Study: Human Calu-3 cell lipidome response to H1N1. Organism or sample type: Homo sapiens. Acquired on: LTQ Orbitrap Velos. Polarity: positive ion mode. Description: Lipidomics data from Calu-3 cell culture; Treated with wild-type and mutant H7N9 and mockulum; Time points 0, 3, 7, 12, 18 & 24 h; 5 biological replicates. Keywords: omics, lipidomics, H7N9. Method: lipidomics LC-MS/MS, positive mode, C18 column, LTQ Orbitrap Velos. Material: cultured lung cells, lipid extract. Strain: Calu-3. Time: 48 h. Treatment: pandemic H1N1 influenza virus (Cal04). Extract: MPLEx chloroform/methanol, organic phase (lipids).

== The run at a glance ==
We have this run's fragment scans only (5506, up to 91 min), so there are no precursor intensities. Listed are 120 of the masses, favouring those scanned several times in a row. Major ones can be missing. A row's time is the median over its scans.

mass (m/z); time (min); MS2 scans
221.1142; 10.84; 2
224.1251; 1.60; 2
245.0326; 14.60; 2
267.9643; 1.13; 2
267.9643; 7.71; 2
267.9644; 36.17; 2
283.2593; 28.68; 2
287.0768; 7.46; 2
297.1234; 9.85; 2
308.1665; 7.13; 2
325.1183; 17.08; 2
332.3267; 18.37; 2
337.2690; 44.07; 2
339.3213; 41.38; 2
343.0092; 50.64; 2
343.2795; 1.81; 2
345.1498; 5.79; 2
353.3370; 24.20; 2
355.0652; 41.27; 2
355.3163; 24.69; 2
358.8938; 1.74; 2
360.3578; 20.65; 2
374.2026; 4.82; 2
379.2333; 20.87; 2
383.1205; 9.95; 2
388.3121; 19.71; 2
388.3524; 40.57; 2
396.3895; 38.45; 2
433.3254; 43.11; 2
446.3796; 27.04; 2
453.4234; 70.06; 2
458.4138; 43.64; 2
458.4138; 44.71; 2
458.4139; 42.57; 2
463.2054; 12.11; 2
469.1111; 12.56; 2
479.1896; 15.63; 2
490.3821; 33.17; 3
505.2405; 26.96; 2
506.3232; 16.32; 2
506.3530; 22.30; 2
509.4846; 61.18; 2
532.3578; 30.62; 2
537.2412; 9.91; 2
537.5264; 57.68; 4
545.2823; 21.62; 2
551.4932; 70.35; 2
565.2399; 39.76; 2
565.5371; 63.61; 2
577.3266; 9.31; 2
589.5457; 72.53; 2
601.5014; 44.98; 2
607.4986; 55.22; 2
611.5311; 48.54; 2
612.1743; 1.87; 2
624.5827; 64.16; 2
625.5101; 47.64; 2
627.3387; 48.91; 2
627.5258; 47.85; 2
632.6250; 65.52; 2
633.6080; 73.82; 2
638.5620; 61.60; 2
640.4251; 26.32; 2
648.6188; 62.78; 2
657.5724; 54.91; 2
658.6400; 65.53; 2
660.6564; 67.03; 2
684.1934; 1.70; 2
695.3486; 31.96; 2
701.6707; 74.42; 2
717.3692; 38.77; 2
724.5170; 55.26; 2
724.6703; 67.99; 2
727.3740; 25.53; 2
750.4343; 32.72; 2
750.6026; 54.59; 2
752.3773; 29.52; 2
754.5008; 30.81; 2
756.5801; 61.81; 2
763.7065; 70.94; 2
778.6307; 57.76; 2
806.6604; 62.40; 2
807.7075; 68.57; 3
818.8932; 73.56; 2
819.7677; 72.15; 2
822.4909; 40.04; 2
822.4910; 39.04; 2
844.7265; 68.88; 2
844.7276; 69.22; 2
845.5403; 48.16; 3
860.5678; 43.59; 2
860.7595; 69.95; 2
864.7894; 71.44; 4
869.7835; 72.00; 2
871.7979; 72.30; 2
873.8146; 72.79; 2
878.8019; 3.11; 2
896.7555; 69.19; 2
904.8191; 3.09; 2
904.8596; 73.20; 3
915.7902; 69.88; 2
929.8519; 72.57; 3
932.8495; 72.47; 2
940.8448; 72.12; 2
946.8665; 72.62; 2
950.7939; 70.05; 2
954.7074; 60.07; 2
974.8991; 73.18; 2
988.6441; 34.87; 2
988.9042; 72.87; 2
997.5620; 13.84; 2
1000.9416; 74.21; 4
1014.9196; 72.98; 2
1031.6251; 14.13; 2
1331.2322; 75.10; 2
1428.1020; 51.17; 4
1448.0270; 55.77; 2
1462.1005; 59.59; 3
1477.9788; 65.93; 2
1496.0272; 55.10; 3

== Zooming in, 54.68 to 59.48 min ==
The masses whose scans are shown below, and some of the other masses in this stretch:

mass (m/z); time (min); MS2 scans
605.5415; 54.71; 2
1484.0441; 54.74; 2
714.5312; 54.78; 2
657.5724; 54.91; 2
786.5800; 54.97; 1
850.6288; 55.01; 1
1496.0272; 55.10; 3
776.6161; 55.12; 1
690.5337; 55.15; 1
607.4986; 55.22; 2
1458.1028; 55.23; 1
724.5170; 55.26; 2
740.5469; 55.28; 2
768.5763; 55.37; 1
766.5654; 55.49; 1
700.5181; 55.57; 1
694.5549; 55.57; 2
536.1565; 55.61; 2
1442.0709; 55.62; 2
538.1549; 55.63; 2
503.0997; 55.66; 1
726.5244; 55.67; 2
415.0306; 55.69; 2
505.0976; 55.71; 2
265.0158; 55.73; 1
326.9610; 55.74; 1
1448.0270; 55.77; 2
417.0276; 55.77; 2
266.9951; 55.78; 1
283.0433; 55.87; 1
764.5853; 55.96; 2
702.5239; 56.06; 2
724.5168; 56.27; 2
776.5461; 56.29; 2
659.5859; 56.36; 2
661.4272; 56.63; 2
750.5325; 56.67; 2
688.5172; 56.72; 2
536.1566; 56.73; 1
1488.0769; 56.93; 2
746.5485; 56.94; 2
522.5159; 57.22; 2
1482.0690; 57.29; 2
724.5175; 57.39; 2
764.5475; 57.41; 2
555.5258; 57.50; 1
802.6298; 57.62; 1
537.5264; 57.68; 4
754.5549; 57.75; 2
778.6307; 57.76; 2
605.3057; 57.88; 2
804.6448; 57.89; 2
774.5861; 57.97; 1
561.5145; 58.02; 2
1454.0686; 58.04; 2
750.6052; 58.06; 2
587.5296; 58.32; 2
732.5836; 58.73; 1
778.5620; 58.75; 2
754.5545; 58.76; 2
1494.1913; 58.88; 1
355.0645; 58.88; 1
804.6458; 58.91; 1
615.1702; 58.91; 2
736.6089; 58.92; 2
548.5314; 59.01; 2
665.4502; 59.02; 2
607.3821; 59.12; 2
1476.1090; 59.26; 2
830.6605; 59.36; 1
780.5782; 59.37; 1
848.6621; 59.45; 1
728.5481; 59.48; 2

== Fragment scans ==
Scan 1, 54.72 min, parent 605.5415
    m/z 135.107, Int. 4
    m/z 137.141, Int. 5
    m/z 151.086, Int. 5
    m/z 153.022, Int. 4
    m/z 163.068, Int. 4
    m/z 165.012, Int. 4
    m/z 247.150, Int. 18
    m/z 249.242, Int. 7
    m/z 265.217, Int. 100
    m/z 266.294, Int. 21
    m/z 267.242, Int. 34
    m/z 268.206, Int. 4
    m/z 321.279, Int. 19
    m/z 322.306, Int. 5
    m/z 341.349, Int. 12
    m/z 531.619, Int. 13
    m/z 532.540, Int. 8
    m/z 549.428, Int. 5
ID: Ion formula probably C39H71O4+.

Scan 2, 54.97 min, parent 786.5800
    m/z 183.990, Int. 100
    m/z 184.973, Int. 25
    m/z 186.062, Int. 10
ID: Ion formula probably C44H83NO8P+. The selected precursor is its M+2 isotope peak.

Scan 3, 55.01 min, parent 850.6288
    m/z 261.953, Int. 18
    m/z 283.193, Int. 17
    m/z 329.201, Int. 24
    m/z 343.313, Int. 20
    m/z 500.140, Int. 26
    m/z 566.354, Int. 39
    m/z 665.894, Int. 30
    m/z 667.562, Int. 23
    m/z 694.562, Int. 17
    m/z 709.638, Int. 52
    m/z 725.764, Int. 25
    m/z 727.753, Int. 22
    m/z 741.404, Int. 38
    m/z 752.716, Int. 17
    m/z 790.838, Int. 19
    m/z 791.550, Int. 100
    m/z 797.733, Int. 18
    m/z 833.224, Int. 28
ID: Ion formula probably C49H89NO8P+. A better scan would help confirm this.

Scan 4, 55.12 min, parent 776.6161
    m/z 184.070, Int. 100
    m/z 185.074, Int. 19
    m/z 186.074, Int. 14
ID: Ion formula probably C43H87NO8P+. A better scan would help confirm this.

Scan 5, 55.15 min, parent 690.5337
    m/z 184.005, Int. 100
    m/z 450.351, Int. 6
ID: Ion formula probably C38H75NO7P+. The selected precursor is its M+2 isotope peak.

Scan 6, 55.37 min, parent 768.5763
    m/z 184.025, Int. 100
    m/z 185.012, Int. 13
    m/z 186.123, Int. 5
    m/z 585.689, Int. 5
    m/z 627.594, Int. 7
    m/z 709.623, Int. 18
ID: Ion formula probably C40H83NO10P+. A better scan would help confirm this.
Annotated peaks:
- 627.594: C39H79O5+
- 184.025: C7H6NO5+

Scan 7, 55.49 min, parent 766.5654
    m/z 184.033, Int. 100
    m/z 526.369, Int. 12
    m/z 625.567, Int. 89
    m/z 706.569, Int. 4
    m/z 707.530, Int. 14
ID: Ion formula probably C44H79NO7P+. The selected precursor is its M+2 isotope peak.

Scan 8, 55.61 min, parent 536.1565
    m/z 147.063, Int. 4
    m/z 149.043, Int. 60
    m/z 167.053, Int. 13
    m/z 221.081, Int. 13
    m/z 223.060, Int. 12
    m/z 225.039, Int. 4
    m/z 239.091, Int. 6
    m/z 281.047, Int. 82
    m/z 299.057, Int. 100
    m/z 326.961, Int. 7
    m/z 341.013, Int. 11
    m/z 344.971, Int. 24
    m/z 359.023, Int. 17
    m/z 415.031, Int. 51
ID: Likely siloxane background ion.

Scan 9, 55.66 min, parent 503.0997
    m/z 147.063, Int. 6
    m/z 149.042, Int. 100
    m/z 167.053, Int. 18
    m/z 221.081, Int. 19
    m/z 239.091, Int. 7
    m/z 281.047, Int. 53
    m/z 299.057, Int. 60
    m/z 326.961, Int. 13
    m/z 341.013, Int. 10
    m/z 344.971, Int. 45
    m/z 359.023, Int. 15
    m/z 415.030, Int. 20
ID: Likely siloxane background ion.

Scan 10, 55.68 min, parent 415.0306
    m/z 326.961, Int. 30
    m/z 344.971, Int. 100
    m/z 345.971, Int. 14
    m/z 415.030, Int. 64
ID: Likely inorganic or metal-containing ion.

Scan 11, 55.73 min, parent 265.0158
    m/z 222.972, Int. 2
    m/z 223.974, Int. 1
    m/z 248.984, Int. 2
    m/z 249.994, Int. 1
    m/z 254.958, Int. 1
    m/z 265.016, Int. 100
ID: Likely inorganic or metal-containing ion.

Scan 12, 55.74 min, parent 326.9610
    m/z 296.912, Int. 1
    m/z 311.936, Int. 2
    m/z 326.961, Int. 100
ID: Likely inorganic or metal-containing ion. A better scan would help confirm this.

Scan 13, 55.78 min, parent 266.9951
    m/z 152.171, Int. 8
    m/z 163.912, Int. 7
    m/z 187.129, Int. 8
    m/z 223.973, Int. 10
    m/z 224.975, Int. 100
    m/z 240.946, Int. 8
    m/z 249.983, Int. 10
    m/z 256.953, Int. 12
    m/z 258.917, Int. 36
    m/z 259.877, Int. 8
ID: Likely inorganic or metal-containing ion.

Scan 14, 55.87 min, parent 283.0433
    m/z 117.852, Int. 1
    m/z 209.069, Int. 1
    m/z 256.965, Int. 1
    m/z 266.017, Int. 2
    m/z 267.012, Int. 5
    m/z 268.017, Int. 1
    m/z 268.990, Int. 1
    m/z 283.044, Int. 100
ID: Losses from the precursor: NH3 to 266.017. Candidate ion formulas, none certain: C12H16BrN2O+, score 0.27; C11H8N4NaO4+, score 0.11. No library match.

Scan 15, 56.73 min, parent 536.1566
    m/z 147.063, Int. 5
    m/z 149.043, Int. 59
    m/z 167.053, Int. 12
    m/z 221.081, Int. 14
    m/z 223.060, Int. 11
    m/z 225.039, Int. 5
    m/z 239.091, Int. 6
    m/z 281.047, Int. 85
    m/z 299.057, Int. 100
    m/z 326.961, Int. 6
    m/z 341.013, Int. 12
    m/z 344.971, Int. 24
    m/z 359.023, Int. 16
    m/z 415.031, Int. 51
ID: Likely siloxane background ion.

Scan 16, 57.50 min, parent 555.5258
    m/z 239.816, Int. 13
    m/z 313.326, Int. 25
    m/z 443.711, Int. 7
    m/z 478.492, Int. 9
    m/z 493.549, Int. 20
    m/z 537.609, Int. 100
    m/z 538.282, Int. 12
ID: Likely inorganic or metal-containing ion.

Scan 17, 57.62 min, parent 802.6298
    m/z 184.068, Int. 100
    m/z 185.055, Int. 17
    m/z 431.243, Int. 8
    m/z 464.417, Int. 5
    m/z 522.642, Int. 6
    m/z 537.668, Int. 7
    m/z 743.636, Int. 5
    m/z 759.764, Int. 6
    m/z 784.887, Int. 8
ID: The ion is C45H89NO8P+. Some main peaks are unassigned, so the spectrum may be mixed.

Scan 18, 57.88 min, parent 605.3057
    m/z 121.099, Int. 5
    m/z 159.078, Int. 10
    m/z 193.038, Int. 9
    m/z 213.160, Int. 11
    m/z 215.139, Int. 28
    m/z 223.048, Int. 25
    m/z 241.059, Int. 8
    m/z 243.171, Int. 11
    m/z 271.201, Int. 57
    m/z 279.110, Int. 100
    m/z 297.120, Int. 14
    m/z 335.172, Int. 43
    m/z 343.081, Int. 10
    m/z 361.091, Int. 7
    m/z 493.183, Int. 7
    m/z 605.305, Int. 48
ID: Candidate ion formulas, none certain: C29H46N2NaO10+, score 0.11. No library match.

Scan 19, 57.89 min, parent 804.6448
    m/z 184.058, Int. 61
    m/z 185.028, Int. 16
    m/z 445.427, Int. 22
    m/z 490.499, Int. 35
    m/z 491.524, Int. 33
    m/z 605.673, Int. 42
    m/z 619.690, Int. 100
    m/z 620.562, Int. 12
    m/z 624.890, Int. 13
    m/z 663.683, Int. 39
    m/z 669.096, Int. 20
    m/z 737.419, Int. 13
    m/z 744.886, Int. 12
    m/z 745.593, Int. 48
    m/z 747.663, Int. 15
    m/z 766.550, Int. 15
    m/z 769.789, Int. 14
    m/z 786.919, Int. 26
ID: The ion is C45H91NO8P+. A better scan would help confirm this.

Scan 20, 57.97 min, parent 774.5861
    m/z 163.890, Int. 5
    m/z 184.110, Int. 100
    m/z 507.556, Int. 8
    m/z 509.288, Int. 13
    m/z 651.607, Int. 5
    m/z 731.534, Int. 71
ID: Ion formula probably C46H80NO8+.
Annotated peaks:
- 731.534: C43H73NO8+•

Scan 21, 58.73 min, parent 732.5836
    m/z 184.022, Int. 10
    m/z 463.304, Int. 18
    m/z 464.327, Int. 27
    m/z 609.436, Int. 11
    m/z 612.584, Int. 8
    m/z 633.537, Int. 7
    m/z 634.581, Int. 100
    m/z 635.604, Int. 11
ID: Ion formula probably C41H81NO7P+. The selected precursor is its M+2 isotope peak.

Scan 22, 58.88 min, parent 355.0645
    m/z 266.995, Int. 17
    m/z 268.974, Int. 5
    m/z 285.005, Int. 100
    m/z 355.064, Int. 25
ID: Likely siloxane background ion.

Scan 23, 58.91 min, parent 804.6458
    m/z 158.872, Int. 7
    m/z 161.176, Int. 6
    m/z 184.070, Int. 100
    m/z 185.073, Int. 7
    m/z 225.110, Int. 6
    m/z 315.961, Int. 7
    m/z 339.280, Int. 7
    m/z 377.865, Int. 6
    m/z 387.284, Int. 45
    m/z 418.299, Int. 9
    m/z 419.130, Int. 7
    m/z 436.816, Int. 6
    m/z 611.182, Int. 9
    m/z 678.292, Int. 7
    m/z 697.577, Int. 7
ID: Ion formula probably C45H91NO8P+.

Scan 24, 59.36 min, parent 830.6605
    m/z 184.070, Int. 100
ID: The ion is C47H93NO8P+.

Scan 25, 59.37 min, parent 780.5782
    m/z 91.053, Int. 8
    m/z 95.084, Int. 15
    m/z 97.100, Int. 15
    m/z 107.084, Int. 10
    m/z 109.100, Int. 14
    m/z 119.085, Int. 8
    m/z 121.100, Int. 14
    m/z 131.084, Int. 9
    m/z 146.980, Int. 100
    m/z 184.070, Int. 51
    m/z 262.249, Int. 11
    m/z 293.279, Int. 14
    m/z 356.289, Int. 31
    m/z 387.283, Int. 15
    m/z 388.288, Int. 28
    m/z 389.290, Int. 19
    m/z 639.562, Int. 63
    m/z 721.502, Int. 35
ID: Losses from the precursor: C3H9N to 721.502. Low-mass fragments fit 119.085 C9H11+. No confident formula. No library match.

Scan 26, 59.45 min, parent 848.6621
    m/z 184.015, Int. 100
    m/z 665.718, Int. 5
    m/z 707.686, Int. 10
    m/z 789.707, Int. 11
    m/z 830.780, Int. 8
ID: Tentatively the lipid HexCer 42:2;O3 (C48H91NO9, [M+Na]+). A better scan would help confirm this.

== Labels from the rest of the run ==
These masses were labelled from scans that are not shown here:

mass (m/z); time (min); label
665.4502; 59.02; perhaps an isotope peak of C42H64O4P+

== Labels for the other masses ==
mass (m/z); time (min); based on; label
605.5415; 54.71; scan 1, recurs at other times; perhaps an isotope peak of C39H71O4+ (perhaps background, or a peak's tail)
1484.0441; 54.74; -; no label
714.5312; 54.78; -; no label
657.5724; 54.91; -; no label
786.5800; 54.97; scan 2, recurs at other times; perhaps an isotope peak of C44H83NO8P+ (perhaps background, or a peak's tail)
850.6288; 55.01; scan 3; tentatively C49H89NO8P+
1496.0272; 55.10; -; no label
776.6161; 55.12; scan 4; tentatively C43H87NO8P+
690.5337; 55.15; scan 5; perhaps an isotope peak of C38H75NO7P+
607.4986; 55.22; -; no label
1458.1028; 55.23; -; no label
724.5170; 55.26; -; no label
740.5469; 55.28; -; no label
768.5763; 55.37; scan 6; tentatively C40H83NO10P+
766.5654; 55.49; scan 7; perhaps an isotope peak of C44H79NO7P+
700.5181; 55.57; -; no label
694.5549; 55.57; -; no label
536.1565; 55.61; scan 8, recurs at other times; probably a siloxane background ion (perhaps background, or a peak's tail)
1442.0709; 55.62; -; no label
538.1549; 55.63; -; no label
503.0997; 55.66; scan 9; probably a siloxane background ion
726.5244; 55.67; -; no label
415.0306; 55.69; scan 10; probably an inorganic or metal-containing ion
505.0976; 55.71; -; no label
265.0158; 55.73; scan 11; probably an inorganic or metal-containing ion
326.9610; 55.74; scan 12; probably an inorganic or metal-containing ion
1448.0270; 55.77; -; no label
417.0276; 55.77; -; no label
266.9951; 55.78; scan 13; probably an inorganic or metal-containing ion
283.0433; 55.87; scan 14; no label
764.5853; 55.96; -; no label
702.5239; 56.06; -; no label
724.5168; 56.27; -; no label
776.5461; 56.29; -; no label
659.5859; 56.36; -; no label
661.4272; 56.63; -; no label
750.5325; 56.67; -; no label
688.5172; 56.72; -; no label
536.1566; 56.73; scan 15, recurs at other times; probably a siloxane background ion (perhaps background, or a peak's tail)
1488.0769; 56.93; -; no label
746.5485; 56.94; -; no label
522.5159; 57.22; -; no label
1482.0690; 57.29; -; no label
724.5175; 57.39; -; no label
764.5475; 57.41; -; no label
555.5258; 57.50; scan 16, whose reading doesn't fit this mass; no label
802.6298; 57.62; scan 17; probably C45H89NO8P+ (the spectrum may be mixed)
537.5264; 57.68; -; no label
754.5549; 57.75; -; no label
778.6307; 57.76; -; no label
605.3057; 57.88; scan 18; no label
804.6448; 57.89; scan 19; probably C45H91NO8P+
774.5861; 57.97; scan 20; tentatively C46H80NO8+
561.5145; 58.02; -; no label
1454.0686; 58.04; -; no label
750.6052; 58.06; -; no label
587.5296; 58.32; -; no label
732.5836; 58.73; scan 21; perhaps an isotope peak of C41H81NO7P+
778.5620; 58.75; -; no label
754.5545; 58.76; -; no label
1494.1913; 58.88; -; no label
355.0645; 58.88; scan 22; probably a siloxane background ion
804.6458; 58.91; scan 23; tentatively C45H91NO8P+
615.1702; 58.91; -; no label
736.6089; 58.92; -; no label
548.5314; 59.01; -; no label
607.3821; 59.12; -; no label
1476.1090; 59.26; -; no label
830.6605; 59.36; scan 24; probably C47H93NO8P+
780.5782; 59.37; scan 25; no label
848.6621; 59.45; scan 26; tentatively HexCer 42:2;O3, C48H91NO9 [M+Na]+
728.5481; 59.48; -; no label